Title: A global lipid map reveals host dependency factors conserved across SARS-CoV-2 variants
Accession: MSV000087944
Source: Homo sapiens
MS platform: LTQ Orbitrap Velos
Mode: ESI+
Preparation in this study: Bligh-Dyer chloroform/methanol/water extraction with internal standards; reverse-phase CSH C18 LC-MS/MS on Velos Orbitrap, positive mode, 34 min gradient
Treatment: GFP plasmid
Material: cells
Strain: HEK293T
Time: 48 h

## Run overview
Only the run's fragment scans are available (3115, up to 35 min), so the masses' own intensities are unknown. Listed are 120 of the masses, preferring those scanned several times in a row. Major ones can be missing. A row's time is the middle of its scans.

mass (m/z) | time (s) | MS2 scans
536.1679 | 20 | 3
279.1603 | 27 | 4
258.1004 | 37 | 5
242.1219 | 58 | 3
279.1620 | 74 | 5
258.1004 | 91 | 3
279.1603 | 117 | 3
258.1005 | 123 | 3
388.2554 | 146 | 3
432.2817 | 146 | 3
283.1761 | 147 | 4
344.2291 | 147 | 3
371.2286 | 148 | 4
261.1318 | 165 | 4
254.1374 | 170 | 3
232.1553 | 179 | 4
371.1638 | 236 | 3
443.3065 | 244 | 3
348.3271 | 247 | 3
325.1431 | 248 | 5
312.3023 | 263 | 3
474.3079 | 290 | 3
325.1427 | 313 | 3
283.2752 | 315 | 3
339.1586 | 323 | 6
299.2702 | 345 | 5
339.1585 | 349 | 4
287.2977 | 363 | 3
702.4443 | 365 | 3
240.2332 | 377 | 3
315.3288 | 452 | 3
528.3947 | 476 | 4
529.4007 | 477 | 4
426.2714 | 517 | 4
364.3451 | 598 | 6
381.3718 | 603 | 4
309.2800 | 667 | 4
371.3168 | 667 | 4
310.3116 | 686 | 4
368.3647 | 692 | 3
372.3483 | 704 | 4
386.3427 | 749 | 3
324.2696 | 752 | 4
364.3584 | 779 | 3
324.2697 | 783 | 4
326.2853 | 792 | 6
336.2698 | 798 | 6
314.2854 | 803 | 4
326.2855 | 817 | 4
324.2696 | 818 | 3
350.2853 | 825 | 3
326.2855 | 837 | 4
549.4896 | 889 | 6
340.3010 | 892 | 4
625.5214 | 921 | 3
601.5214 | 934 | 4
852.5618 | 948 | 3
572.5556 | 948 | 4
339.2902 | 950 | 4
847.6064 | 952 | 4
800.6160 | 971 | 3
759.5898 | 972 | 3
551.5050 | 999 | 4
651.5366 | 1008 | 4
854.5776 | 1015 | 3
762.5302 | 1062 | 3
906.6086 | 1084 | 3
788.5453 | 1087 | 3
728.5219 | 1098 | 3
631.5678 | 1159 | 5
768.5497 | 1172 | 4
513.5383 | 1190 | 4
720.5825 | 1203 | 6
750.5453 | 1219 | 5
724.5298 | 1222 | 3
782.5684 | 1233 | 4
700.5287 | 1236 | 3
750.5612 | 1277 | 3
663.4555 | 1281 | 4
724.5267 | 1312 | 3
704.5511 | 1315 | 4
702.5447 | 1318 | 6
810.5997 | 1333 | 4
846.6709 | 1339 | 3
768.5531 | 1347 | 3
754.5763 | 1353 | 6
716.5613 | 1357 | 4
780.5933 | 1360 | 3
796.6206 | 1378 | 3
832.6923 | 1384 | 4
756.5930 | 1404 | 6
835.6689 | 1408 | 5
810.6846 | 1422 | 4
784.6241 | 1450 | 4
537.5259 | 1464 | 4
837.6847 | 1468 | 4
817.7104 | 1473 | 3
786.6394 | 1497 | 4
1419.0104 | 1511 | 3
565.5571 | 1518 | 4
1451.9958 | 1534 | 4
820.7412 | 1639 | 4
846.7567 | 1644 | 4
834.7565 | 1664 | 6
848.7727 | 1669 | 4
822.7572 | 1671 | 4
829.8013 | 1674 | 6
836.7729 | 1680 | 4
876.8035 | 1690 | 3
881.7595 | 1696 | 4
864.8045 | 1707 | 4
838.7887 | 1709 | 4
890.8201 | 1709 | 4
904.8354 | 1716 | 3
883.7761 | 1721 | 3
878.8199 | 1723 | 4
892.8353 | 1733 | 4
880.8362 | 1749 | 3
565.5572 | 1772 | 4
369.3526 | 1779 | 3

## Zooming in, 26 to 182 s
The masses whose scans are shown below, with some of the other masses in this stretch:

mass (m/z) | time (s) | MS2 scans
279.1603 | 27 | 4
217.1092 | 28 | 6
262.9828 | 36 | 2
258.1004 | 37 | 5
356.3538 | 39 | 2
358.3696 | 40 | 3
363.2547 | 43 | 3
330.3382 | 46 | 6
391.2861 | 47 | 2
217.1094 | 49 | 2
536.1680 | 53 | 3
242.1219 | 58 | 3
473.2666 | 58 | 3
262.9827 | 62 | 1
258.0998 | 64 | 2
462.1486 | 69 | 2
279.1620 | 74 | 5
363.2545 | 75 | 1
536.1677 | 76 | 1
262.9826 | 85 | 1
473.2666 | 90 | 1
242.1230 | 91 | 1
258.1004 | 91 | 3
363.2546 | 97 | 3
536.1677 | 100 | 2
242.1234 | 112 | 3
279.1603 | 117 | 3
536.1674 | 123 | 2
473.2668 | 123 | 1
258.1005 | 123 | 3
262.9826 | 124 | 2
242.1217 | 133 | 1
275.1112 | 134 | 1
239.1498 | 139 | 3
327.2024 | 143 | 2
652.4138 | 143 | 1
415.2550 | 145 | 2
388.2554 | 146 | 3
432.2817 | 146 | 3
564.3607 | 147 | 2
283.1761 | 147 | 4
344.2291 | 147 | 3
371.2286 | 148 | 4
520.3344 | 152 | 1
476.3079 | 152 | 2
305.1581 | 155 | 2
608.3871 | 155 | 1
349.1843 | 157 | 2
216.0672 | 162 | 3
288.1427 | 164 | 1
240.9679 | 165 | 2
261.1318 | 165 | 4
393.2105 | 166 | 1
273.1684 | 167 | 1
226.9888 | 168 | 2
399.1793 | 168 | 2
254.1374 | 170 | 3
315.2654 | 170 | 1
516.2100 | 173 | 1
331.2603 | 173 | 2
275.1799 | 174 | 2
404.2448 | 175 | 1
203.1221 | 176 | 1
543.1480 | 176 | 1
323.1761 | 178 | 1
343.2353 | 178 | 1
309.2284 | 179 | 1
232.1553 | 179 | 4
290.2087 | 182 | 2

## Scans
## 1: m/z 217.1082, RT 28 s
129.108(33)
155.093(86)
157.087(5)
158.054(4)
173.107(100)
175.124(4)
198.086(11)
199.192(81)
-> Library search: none. No formula scored well. Fragments with one fitting formula: 157.087 C8H13O3+, 155.093 C6H11N4O+.

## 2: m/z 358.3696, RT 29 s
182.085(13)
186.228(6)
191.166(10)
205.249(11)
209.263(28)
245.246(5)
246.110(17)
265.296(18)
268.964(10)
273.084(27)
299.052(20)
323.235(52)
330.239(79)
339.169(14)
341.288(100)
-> Tentative composition C22H48NO2+. This scan alone may not settle the call. Much of the strong signal is not assigned to this ion.

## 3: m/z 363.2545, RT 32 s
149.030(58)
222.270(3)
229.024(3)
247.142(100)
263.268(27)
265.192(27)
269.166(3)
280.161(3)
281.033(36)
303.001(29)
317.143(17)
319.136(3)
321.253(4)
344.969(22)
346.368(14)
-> Tentative composition C22H35O4+. This scan alone may not settle the call. Much of the strong signal is not assigned to this ion.

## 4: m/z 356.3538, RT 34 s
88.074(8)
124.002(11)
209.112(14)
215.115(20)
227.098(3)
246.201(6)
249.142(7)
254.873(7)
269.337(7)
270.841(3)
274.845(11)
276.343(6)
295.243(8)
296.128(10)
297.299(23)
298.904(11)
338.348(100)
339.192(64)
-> Ion formula C22H46NO2+; adduct and structure open. This scan alone may not settle the call. Much of the strong signal is not assigned to this ion.

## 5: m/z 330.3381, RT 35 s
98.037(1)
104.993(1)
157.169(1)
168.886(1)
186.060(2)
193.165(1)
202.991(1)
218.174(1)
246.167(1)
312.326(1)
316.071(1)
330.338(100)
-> Ion formula C20H44NO2+; adduct and structure open. This scan alone may not settle the call.

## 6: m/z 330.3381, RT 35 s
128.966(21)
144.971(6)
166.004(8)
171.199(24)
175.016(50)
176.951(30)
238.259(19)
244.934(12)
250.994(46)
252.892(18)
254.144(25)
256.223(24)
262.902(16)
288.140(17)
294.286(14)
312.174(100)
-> Tentative composition C20H44NO2+. This scan alone may not settle the call. Much of the strong signal is not assigned to this ion.

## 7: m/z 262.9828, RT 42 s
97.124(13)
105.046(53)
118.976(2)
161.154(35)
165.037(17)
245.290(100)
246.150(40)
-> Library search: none. No formula scored well.

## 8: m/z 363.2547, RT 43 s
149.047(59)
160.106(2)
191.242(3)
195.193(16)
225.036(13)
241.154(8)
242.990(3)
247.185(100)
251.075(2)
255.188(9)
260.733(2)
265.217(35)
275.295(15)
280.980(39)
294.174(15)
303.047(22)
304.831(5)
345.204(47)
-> Tentative composition C22H35O4+. This scan alone may not settle the call. Much of the strong signal is not assigned to this ion.

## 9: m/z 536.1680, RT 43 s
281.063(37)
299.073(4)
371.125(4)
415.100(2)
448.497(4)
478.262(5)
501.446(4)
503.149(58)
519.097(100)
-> Reads as siloxane background ion. This scan alone may not settle the call. (p = 0.92)

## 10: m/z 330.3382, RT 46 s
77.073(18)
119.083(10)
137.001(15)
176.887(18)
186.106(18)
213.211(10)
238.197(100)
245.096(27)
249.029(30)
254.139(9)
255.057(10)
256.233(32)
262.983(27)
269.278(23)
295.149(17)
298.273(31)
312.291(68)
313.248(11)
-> Tentative composition C20H44NO2+. This scan alone may not settle the call. Much of the strong signal is not assigned to this ion.

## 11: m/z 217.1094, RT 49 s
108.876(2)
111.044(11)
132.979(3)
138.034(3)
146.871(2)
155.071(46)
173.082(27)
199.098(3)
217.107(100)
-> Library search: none. No formula scored well. Fragments with one fitting formula: 173.082 C8H13O4+, 155.071 C8H11O3+.

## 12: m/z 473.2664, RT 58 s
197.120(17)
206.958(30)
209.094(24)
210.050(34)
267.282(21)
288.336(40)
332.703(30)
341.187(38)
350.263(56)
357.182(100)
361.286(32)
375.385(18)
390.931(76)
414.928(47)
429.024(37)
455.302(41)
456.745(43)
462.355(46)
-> Tentative composition C26H37N2O6+. Much of the strong signal is not assigned to this ion.

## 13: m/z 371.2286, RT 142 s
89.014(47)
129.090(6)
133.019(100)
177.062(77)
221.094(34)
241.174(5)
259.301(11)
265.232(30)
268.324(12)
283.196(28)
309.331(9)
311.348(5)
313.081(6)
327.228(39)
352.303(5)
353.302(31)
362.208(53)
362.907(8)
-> Ion formula C16H35O9+; adduct and structure open. This scan alone may not settle the call. Much of the strong signal is not assigned to this ion.

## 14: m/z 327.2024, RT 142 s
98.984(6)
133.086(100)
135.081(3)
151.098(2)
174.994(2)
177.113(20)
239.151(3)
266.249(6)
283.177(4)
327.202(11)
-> [M+H]+ of C14H30O8: heptaethylene glycol, OCCOCCOCCOCCOCCOCCOCCO. (p = 0.93).
Peak assignments:
  327.202 = C14H31O8+ (precursor)
  283.177 = C12H27O7+ loss of C2H4O
  177.113 = C8H17O4+
  133.086 = C6H13O3+
Structure candidates for C14H30O8 [M+H]+, most likely first:
  heptaethylene glycol, OCCOCCOCCOCCOCCOCCOCCO: 0.93
  something else: 0.07

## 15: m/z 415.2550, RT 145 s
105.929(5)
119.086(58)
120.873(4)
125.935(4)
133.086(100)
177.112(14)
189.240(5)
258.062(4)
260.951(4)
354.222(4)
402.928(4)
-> [M+H]+ of C18H38O10, probably Nonaethylene glycol, OCCOCCOCCOCCOCCOCCOCCOCCOCCO. (p = 0.82).
Peak assignments:
  177.112 = C8H17O4+
  133.086 = C6H13O3+
  119.086 = C9H11+
Structure candidates for C18H38O10 [M+H]+, most likely first:
  Nonaethylene glycol, OCCOCCOCCOCCOCCOCCOCCOCCOCCO: 0.82
  something else: 0.18

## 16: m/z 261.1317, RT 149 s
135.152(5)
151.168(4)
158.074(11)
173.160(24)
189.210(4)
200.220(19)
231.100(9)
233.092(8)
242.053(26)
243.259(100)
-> Tentative composition C10H22NaO6+. This scan alone may not settle the call. Much of the strong signal is not assigned to this ion.

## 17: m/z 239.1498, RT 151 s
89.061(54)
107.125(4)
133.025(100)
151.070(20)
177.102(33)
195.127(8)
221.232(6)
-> Ion formula C10H23O6+; adduct and structure open. This scan alone may not settle the call. Much of the strong signal is not assigned to this ion.

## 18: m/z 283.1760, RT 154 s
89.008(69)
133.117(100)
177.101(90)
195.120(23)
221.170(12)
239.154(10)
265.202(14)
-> Ion formula C12H27O7+; adduct and structure open. This scan alone may not settle the call. Much of the strong signal is not assigned to this ion.

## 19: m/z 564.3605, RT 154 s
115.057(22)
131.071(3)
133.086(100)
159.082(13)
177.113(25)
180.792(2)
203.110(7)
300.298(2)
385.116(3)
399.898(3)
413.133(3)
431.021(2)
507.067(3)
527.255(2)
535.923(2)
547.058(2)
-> [M+NH4]+ of C24H50O13, probably dodecaethylene glycol, OCCOCCOCCOCCOCCOCCOCCOCCOCCOCCOCCOCCO. (p = 0.74). Class: Organooxygen compounds.
Peak assignments:
  177.113 = C8H17O4+
  133.086 = C6H13O3+
Structure candidates for C24H50O13 [M+NH4]+, most likely first:
  dodecaethylene glycol, OCCOCCOCCOCCOCCOCCOCCOCCOCCOCCOCCOCCO: 0.74
  something else: 0.26

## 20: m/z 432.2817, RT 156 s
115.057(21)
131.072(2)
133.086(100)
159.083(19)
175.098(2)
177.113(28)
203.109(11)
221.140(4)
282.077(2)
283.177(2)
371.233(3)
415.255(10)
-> Appears at about the same time as scan 15, and together they fit one molecule, C18H38O10, as [M+H]+ there and [M+NH4]+ here. [M+NH4]+ of C18H38O10, probably Nonaethylene glycol, OCCOCCOCCOCCOCCOCCOCCOCCOCCO. (p = 0.78). Class: Organooxygen compounds.
Peak assignments:
  415.255 = C18H39O10+ loss of NH3
  177.113 = C8H17O4+
  133.086 = C6H13O3+
Structure candidates for C18H38O10 [M+NH4]+, most likely first:
  Nonaethylene glycol, OCCOCCOCCOCCOCCOCCOCCOCCOCCO: 0.78
  something else: 0.22

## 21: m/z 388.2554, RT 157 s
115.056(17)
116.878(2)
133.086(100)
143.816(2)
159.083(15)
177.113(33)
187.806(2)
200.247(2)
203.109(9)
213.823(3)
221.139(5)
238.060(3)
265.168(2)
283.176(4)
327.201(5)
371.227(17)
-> [M+NH4]+ of C16H34O9, probably Octaethylene glycol, OCCOCCOCCOCCOCCOCCOCCOCCO. This scan alone may not settle the call. (p = 0.72).
Peak assignments:
  283.176 = C12H27O7+
  177.113 = C8H17O4+
  133.086 = C6H13O3+
Structure candidates for C16H34O9 [M+NH4]+, most likely first:
  Octaethylene glycol, OCCOCCOCCOCCOCCOCCOCCOCCO: 0.72
  something else: 0.28

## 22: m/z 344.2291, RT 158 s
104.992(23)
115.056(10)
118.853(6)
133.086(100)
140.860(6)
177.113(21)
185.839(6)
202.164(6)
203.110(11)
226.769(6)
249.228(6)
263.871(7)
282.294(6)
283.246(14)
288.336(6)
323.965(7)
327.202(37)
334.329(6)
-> This mass peaks at the same time as that of scan 14, and the two masses fit one molecule, C14H30O8, as [M+H]+ there and [M+NH4]+ here. Likely heptaethylene glycol, OCCOCCOCCOCCOCCOCCOCCO or a close isomer (C14H30O8, [M+NH4]+). (p = 0.88).
Peak assignments:
  327.202 = C14H31O8+ loss of NH3
  177.113 = C8H17O4+
  133.086 = C6H13O3+
Structure candidates for C14H30O8 [M+NH4]+, most likely first:
  heptaethylene glycol, OCCOCCOCCOCCOCCOCCOCCO: 0.39
  something else: 0.61

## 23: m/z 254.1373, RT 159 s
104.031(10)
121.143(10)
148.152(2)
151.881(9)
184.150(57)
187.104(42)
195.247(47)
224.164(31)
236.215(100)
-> Tentative composition C11H21NNaO4+. Another ion of the same compound would help confirm this. Much of the strong signal is not assigned to this ion.

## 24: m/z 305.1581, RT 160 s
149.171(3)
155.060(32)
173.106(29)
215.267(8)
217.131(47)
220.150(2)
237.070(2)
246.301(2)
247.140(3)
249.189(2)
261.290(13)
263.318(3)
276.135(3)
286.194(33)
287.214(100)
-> Ion formula C12H26NaO7+; adduct and structure open. Another ion of the same compound would help confirm this. Much of the strong signal is not assigned to this ion.

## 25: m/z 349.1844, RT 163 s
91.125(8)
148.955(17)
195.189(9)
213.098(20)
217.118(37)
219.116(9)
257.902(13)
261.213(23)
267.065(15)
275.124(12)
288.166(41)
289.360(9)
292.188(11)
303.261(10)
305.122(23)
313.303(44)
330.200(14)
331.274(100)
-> Ion formula C14H30NaO8+; adduct and structure open. Another ion of the same compound would help confirm this. Much of the strong signal is not assigned to this ion.

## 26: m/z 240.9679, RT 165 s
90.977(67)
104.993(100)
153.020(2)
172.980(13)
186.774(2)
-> Reads as salt cluster ion (C4H5O6Na4+). (p = 0.97)

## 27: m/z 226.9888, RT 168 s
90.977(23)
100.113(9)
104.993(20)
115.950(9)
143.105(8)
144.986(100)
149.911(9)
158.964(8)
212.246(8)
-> Reads as inorganic or metal-containing ion. (p = 0.80)

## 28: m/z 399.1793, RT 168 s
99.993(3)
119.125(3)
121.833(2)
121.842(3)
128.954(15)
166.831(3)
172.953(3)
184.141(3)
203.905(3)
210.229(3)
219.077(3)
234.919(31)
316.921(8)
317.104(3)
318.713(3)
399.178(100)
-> Tentative composition C21H28NaO6+. This scan alone may not settle the call.

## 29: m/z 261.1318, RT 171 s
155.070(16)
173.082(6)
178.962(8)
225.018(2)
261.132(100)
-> [M+Na]+ of C10H22O6, probably pentaethylene glycol, OCCOCCOCCOCCOCCO. (p = 0.87). Class: Organooxygen compounds. Another ion of the same compound would help confirm this.
Peak assignments:
  261.132 = C10H22NaO6+ (precursor)
  173.082 = C8H13O4+
  155.070 = C8H11O3+

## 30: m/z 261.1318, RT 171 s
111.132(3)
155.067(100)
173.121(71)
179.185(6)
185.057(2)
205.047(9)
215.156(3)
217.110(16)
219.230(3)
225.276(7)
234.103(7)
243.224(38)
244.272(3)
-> Ion formula C10H22NaO6+; adduct and structure open. Another ion of the same compound would help confirm this. Much of the strong signal is not assigned to this ion.

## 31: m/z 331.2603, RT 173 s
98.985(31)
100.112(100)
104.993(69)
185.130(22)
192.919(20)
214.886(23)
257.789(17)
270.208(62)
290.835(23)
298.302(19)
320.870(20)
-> Tentative composition C17H35N2O4+. This scan alone may not settle the call. (p = 0.69).
Peak assignments:
  270.208 = C15H28NO3+ loss of C2H7NO
  185.130 = C9H17N2O2+
  100.112 = C6H14N+

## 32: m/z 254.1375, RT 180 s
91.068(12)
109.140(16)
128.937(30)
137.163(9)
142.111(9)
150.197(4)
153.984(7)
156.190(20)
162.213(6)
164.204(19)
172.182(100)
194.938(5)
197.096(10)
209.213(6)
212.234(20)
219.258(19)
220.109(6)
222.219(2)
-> Tentative composition C11H21NNaO4+. Another ion of the same compound would help confirm this. Much of the strong signal is not assigned to this ion.

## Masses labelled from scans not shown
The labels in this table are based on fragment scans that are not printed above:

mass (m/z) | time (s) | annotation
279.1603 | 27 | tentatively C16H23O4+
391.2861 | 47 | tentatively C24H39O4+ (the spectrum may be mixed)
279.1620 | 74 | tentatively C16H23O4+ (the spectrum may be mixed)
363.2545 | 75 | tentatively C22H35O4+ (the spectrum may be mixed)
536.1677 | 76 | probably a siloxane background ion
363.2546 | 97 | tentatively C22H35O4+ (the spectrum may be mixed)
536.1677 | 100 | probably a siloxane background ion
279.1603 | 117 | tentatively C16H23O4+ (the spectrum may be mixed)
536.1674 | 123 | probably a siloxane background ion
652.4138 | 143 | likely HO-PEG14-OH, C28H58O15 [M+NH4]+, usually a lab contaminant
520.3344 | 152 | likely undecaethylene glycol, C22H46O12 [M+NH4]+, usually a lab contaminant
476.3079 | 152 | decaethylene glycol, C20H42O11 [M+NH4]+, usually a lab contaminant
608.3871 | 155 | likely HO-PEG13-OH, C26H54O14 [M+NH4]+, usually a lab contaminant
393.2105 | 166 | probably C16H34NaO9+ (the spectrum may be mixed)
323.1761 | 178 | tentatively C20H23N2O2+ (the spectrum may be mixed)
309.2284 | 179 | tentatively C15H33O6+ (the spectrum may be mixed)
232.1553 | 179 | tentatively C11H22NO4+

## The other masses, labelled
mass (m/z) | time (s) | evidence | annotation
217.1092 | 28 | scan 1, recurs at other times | unknown (perhaps background, or a peak's tail)
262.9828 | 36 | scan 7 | unknown
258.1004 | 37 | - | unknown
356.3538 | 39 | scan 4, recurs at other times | probably C22H46NO2+ (the spectrum may be mixed) (perhaps background, or a peak's tail)
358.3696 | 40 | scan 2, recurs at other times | tentatively C22H48NO2+ (the spectrum may be mixed) (perhaps background, or a peak's tail)
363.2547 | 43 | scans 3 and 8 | tentatively C22H35O4+ (the spectrum may be mixed)
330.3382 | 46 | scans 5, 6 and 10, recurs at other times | probably C20H44NO2+ (perhaps background, or a peak's tail)
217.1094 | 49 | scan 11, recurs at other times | unknown (perhaps background, or a peak's tail)
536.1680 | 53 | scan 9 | probably a siloxane background ion
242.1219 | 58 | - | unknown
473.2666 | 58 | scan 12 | tentatively C26H37N2O6+ (the spectrum may be mixed)
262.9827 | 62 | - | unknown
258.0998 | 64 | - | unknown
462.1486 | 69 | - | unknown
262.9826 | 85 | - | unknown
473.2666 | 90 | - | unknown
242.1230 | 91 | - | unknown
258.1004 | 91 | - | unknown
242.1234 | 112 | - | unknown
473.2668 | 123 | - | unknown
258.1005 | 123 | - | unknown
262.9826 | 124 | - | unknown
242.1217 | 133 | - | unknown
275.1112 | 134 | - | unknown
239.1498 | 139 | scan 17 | probably C10H23O6+ (the spectrum may be mixed), in a PEG-type series, so probably a contaminant
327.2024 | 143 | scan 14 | heptaethylene glycol, C14H30O8 [M+H]+, usually a lab contaminant
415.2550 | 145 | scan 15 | likely Nonaethylene glycol, C18H38O10 [M+H]+, usually a lab contaminant
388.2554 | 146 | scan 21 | likely Octaethylene glycol, C16H34O9 [M+NH4]+, usually a lab contaminant
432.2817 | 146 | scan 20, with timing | probably [M+NH4]+ of the molecule that gives 415.2550 (likely Nonaethylene glycol), usually a lab contaminant
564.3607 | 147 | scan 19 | likely dodecaethylene glycol, C24H50O13 [M+NH4]+, usually a lab contaminant
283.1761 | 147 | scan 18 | probably C12H27O7+ (the spectrum may be mixed), in a PEG-type series, so probably a contaminant
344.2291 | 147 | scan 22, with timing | probably [M+NH4]+ of the molecule that gives 327.2024 (heptaethylene glycol), usually a lab contaminant
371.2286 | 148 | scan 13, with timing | probably [M+H]+ of the molecule that gives 388.2554 (likely Octaethylene glycol), usually a lab contaminant
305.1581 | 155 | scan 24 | probably C12H26NaO7+ (the spectrum may be mixed)
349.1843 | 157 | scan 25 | probably C14H30NaO8+ (the spectrum may be mixed)
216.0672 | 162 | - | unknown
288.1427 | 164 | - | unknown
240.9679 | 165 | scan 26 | probably a salt cluster ion
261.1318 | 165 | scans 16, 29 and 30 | likely pentaethylene glycol, C10H22O6 [M+Na]+, usually a lab contaminant
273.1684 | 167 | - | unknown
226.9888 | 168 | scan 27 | probably an inorganic or metal-containing ion
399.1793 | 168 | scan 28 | tentatively C21H28NaO6+
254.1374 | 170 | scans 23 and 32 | tentatively C11H21NNaO4+ (the spectrum may be mixed)
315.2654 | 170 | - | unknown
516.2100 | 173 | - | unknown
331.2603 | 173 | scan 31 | tentatively C17H35N2O4+
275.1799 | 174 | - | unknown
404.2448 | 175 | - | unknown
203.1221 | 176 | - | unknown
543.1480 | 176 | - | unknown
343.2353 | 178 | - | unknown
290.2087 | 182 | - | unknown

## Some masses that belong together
- At 143 s, 2 masses probably come from one molecule, heptaethylene glycol (C14H30O8), usually a lab contaminant: 327.2024 [M+H]+ and 344.2291 [M+NH4]+.
- At 145 s, 2 masses probably come from one molecule, likely Nonaethylene glycol (C18H38O10), usually a lab contaminant: 415.2550 [M+H]+ and 432.2817 [M+NH4]+.
- At 146 s, 2 masses probably come from one molecule, likely Octaethylene glycol (C16H34O9), usually a lab contaminant: 388.2554 [M+NH4]+ and 371.2286 [M+H]+.